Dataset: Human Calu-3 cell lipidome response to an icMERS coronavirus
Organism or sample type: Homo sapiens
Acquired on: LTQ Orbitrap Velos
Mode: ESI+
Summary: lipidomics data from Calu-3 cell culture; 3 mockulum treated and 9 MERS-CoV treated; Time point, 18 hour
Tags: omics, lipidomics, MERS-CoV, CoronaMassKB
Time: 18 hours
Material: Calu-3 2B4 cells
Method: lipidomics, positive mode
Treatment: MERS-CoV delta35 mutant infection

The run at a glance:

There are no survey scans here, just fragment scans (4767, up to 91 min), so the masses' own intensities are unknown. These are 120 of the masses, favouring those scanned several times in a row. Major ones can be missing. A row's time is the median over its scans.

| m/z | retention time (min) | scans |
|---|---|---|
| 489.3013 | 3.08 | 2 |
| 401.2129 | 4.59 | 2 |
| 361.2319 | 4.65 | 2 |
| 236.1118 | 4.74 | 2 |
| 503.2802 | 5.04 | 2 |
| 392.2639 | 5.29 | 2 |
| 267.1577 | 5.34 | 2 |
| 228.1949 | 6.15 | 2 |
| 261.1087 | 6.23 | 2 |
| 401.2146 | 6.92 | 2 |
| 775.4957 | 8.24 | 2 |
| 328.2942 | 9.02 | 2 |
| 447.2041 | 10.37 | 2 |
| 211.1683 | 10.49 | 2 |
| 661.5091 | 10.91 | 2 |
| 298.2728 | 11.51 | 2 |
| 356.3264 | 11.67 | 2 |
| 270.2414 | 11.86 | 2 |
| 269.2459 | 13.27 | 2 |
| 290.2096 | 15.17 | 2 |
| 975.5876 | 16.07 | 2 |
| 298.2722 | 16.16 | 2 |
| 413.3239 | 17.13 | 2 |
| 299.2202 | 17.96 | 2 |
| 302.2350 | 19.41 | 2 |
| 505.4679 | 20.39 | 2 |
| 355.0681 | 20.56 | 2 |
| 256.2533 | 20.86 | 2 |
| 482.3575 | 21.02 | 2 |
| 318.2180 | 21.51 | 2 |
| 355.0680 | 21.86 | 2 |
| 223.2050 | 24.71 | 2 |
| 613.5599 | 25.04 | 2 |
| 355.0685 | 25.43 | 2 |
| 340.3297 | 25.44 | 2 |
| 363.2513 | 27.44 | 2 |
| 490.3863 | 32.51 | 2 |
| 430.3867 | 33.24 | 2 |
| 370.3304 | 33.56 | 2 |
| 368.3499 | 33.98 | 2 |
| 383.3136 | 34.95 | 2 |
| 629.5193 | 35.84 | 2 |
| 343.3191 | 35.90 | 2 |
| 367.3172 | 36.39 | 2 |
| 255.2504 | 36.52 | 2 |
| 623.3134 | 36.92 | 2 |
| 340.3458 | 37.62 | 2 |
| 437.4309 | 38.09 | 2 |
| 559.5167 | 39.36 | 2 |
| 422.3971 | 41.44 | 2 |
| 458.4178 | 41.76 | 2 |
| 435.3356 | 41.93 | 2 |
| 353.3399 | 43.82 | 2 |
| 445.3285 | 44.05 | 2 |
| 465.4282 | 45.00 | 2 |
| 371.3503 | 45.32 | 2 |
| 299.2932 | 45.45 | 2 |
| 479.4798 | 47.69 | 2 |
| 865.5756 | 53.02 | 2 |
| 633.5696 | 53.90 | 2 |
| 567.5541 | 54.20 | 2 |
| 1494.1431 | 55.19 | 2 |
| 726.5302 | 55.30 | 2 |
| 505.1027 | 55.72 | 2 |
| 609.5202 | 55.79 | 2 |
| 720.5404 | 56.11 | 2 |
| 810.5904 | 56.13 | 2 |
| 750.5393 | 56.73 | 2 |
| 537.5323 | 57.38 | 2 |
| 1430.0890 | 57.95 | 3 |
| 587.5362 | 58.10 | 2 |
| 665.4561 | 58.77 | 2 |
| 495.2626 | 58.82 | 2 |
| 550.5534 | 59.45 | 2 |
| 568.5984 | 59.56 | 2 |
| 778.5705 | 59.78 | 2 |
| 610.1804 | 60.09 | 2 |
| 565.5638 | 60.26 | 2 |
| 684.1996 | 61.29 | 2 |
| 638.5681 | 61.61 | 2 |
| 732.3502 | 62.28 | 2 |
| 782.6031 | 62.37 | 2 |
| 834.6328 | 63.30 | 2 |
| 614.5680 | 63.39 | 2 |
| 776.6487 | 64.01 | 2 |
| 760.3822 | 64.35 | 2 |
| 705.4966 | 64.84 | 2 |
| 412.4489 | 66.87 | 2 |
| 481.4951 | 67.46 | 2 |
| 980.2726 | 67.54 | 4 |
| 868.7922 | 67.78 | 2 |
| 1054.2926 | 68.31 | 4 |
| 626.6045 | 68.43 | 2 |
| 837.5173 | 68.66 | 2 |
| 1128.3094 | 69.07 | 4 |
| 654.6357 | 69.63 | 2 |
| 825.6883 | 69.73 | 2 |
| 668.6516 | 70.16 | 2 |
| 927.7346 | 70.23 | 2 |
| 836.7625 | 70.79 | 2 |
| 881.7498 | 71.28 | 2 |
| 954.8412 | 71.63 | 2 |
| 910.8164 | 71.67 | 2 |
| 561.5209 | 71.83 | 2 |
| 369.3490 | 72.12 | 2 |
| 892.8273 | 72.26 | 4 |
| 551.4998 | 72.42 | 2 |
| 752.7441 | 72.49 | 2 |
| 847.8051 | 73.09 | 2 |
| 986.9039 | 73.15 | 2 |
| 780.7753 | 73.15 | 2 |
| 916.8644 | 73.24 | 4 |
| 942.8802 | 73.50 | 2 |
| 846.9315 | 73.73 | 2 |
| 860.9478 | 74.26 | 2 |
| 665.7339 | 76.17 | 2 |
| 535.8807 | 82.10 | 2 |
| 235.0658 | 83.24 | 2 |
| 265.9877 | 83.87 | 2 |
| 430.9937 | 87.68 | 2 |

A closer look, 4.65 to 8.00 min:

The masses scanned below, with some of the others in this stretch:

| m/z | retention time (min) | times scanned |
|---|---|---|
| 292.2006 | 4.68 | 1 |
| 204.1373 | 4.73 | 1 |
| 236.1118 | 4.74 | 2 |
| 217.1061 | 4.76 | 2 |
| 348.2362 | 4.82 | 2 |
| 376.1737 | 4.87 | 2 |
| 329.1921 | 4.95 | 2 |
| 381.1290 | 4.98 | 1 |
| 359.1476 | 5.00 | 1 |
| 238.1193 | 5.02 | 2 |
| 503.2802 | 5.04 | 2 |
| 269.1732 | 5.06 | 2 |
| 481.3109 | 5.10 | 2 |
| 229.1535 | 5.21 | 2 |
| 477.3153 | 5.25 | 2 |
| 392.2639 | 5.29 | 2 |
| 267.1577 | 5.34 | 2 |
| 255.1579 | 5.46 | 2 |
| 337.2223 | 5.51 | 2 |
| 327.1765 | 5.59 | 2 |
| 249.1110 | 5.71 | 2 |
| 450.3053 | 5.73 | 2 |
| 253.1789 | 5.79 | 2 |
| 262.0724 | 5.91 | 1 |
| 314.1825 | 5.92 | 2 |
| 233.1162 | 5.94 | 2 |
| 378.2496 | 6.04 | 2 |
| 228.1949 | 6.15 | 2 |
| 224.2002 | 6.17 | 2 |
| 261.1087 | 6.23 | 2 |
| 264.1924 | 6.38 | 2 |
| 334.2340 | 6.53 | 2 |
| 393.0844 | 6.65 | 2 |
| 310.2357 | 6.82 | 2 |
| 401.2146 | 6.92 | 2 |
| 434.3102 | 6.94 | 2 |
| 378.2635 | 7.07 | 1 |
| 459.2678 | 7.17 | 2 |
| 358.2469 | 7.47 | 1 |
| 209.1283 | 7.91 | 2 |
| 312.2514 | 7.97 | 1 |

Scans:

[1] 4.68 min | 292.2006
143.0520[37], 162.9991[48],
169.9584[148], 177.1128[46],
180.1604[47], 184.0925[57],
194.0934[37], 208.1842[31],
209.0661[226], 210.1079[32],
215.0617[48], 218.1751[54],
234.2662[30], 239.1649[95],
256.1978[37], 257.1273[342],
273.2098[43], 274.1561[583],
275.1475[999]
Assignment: Best ion formula, uncertain: C16H26N3O2+. A better scan would help confirm this. Some main peaks are unassigned, so the spectrum may be mixed.

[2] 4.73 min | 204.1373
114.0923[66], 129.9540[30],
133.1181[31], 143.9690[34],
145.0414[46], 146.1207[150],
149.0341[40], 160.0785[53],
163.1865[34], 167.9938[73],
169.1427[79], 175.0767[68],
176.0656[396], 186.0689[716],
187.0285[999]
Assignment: Best ion formula, uncertain: C13H18NO+. A better scan would help confirm this. Some main peaks are unassigned, so the spectrum may be mixed.

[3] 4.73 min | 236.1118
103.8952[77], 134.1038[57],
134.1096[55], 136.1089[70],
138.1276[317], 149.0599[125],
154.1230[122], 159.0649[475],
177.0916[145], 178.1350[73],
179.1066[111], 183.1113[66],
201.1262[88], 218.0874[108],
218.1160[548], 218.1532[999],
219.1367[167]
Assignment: Best ion formula, uncertain: C9H18NO6+. A better scan would help confirm this.

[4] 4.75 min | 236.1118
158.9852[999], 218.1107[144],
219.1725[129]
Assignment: Best ion formula, uncertain: C9H18NO6+. A better scan would help confirm this. Some main peaks are unassigned, so the spectrum may be mixed.

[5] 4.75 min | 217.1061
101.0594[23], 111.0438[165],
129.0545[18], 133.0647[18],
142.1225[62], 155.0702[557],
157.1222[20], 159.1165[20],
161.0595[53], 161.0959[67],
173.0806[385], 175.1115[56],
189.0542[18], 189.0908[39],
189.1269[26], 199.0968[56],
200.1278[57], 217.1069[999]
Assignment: Best ion formula, uncertain: C10H17O5+. The call may need more than this one scan.
Possible structures (probability): Lactone G (AA-DEG), O=C1CCCCC(=O)OCCOCCO1 as [M+H]+ 0.27 | bis(2-hydroxyethyl) hexanedioate, O=C(CCCCC(=O)OCCO)OCCO as [M+H-H2O]+ 0.11 | not listed 0.62
Fragment ions: m/z 217.1069 C10H17O5+ (precursor) | m/z 199.0968 C10H15O4+ loss of H2O | m/z 173.0806 C8H13O4+ loss of C2H4O | m/z 155.0702 C8H11O3+ loss of C2H6O2 | m/z 111.0438 C6H7O2+ loss of C4H10O3 | m/z 101.0594 C5H9O2+ loss of C5H8O3

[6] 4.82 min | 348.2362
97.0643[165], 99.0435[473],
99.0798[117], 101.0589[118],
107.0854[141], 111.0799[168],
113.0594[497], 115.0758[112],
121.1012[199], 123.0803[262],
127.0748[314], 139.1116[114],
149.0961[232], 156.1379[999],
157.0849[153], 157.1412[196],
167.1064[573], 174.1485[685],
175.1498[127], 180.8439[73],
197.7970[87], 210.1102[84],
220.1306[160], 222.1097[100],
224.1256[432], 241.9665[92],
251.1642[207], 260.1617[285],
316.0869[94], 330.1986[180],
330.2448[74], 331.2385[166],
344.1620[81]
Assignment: Composition C17H34NO6+; not identified further.
Fragment ions: m/z 251.1642 C15H23O3+ | m/z 174.1485 C9H20NO2+ loss of C8H14O4 | m/z 167.1064 C10H15O2+ | m/z 157.0849 C8H13O3+ loss of C9H21NO3 | m/z 156.1379 C9H18NO+ loss of C8H16O5 | m/z 149.0961 C10H13O+ | m/z 139.1116 C9H15O+ | m/z 127.0748 C7H11O2+ | m/z 123.0803 C8H11O+ | m/z 121.1012 C9H13+ | m/z 115.0758 C6H11O2+ | m/z 113.0594 C6H9O2+ | m/z 111.0799 C7H11O+ | m/z 107.0854 C8H11+ | m/z 101.0589 C5H9O2+ | m/z 99.0798 C6H11O+ | m/z 99.0435 C5H7O2+ | m/z 97.0643 C6H9O+

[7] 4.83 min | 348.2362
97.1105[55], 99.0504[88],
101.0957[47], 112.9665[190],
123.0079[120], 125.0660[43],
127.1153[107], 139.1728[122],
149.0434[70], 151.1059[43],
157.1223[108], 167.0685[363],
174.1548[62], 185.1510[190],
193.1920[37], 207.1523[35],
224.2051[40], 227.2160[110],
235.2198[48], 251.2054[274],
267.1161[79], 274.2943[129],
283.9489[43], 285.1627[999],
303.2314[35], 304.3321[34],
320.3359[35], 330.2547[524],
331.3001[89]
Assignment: Composition C17H34NO6+; not identified further. A better scan would help confirm this. Some main peaks are unassigned, so the spectrum may be mixed.

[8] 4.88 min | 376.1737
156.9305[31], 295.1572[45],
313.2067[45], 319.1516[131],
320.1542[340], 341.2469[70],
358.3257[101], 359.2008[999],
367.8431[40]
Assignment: Best ion formula, uncertain: C20H26NO6+. A better scan would help confirm this. Some main peaks are unassigned, so the spectrum may be mixed.

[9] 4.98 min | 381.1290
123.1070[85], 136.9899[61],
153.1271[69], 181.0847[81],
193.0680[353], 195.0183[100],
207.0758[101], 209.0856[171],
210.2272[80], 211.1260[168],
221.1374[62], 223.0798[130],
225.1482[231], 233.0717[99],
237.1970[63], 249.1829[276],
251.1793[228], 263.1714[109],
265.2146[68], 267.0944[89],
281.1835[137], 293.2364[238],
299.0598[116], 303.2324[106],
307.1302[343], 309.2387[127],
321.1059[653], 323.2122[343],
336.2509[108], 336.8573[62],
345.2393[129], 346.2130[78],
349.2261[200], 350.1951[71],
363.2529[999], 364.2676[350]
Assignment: Best ion formula, uncertain: C20H22NaO6+. Some main peaks are unassigned, so the spectrum may be mixed.

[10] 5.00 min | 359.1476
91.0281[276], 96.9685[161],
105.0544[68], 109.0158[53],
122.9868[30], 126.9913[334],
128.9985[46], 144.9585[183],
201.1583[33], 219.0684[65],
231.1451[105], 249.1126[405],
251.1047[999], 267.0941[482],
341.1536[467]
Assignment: Best ion formula, uncertain: C20H23O6+. A better scan would help confirm this. Some main peaks are unassigned, so the spectrum may be mixed.

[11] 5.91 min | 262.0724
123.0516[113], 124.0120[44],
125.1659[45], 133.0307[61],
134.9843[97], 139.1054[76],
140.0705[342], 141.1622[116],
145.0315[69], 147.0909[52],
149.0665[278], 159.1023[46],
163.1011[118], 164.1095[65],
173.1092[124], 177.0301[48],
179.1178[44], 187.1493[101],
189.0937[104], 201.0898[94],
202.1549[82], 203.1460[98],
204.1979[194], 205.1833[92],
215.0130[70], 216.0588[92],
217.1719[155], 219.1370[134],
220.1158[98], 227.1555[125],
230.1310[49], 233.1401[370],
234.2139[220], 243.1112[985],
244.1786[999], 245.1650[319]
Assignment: By mass alone: 147.0909 C9H11N2+, 140.0705 C7H10NO2+.

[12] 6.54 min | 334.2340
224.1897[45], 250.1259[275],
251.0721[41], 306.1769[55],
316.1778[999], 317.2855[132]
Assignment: Best ion formula, uncertain: C18H33NNaO3+. Another ion of the same compound would help confirm this. Some main peaks are unassigned, so the spectrum may be mixed.

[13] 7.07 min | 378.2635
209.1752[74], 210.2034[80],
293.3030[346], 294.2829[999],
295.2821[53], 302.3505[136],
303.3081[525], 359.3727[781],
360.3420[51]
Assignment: Best ion formula, uncertain: C23H32N5+. Another ion of the same compound would help confirm this.

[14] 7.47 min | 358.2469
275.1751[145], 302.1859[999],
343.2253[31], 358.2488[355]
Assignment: C21H32N3O2+; most likely C21H31N3O2 as [M+H]+. No structure assigned.
Fragment ions: m/z 358.2488 C21H32N3O2+ (precursor) | m/z 302.1859 C17H24N3O2+ loss of C4H8 | m/z 275.1751 C16H23N2O2+ loss of C5H9N

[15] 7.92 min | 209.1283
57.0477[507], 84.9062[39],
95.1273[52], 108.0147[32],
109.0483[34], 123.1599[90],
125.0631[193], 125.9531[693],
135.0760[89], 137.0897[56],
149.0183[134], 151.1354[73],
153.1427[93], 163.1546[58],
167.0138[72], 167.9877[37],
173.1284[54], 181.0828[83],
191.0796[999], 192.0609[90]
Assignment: Composition C11H17N2O2+; not identified further. A better scan would help confirm this. Some main peaks are unassigned, so the spectrum may be mixed.

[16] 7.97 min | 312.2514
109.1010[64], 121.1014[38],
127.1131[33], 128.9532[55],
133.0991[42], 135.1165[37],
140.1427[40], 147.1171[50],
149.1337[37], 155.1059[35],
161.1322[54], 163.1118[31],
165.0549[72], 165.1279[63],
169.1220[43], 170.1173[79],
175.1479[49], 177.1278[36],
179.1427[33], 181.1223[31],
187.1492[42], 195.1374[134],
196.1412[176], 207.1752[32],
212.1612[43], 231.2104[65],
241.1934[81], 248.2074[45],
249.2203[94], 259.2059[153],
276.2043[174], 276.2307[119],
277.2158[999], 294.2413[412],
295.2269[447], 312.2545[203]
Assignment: Composition C18H34NO3+; not identified further.
Fragment ions: m/z 312.2545 C18H34NO3+ (precursor) | m/z 295.2269 C18H31O3+ loss of NH3 | m/z 294.2413 C18H32NO2+ loss of H2O | m/z 277.2158 C18H29O2+ loss of H2O + NH3 | m/z 276.2307 C18H30NO+ loss of 2 H2O | m/z 259.2059 C18H27O+ loss of 2 H2O + NH3 | m/z 249.2203 C17H29O+ loss of CH5NO2 | m/z 231.2104 C17H27+ | m/z 195.1374 C12H19O2+ loss of C6H15NO | m/z 170.1173 C9H16NO2+ loss of C9H18O | m/z 169.1220 C10H17O2+ loss of C8H17NO | m/z 165.1279 C11H17O+ loss of C7H17NO2 | m/z 161.1322 C12H17+ | m/z 147.1171 C11H15+ | m/z 109.1010 C8H13+

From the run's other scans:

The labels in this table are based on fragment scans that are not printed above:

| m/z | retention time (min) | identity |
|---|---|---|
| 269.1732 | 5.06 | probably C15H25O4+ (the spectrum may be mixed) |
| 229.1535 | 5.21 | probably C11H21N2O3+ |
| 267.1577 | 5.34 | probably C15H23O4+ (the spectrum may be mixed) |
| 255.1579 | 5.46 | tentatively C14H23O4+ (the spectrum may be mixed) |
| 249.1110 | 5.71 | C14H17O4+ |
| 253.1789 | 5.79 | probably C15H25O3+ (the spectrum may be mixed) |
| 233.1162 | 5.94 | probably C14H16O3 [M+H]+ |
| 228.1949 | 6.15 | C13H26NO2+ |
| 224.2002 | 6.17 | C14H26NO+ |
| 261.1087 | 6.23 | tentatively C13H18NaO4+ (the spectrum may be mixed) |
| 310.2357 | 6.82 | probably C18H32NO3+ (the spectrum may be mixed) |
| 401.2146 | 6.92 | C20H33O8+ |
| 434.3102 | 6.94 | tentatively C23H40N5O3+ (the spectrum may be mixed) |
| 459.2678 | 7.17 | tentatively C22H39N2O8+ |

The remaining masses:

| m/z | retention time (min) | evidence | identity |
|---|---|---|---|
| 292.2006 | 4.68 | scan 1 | tentatively C16H26N3O2+ (the spectrum may be mixed) |
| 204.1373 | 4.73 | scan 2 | tentatively C13H18NO+ (the spectrum may be mixed) |
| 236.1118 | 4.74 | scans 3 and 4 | tentatively C9H18NO6+ |
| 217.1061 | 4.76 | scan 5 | tentatively C10H17O5+ |
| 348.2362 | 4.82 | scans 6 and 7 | C17H34NO6+ |
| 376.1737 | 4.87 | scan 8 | tentatively C20H26NO6+ (the spectrum may be mixed) |
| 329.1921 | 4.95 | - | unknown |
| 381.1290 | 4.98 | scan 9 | tentatively C20H22NaO6+ (the spectrum may be mixed) |
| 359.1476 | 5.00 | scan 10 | tentatively C20H23O6+ (the spectrum may be mixed) |
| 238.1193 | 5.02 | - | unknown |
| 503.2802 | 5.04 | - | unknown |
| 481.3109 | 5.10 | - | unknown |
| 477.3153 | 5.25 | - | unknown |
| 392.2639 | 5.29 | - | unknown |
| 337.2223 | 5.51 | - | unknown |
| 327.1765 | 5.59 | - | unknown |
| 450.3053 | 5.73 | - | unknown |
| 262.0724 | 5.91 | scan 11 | unknown |
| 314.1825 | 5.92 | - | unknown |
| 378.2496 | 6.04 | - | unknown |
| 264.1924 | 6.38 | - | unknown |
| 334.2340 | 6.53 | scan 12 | tentatively C18H33NNaO3+ (the spectrum may be mixed) |
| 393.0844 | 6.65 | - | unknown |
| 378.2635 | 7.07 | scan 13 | tentatively C23H32N5+ |
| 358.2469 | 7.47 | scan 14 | probably C21H31N3O2 [M+H]+ |
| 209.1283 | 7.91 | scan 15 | probably C11H17N2O2+ (the spectrum may be mixed) |
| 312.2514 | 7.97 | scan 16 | C18H34NO3+ |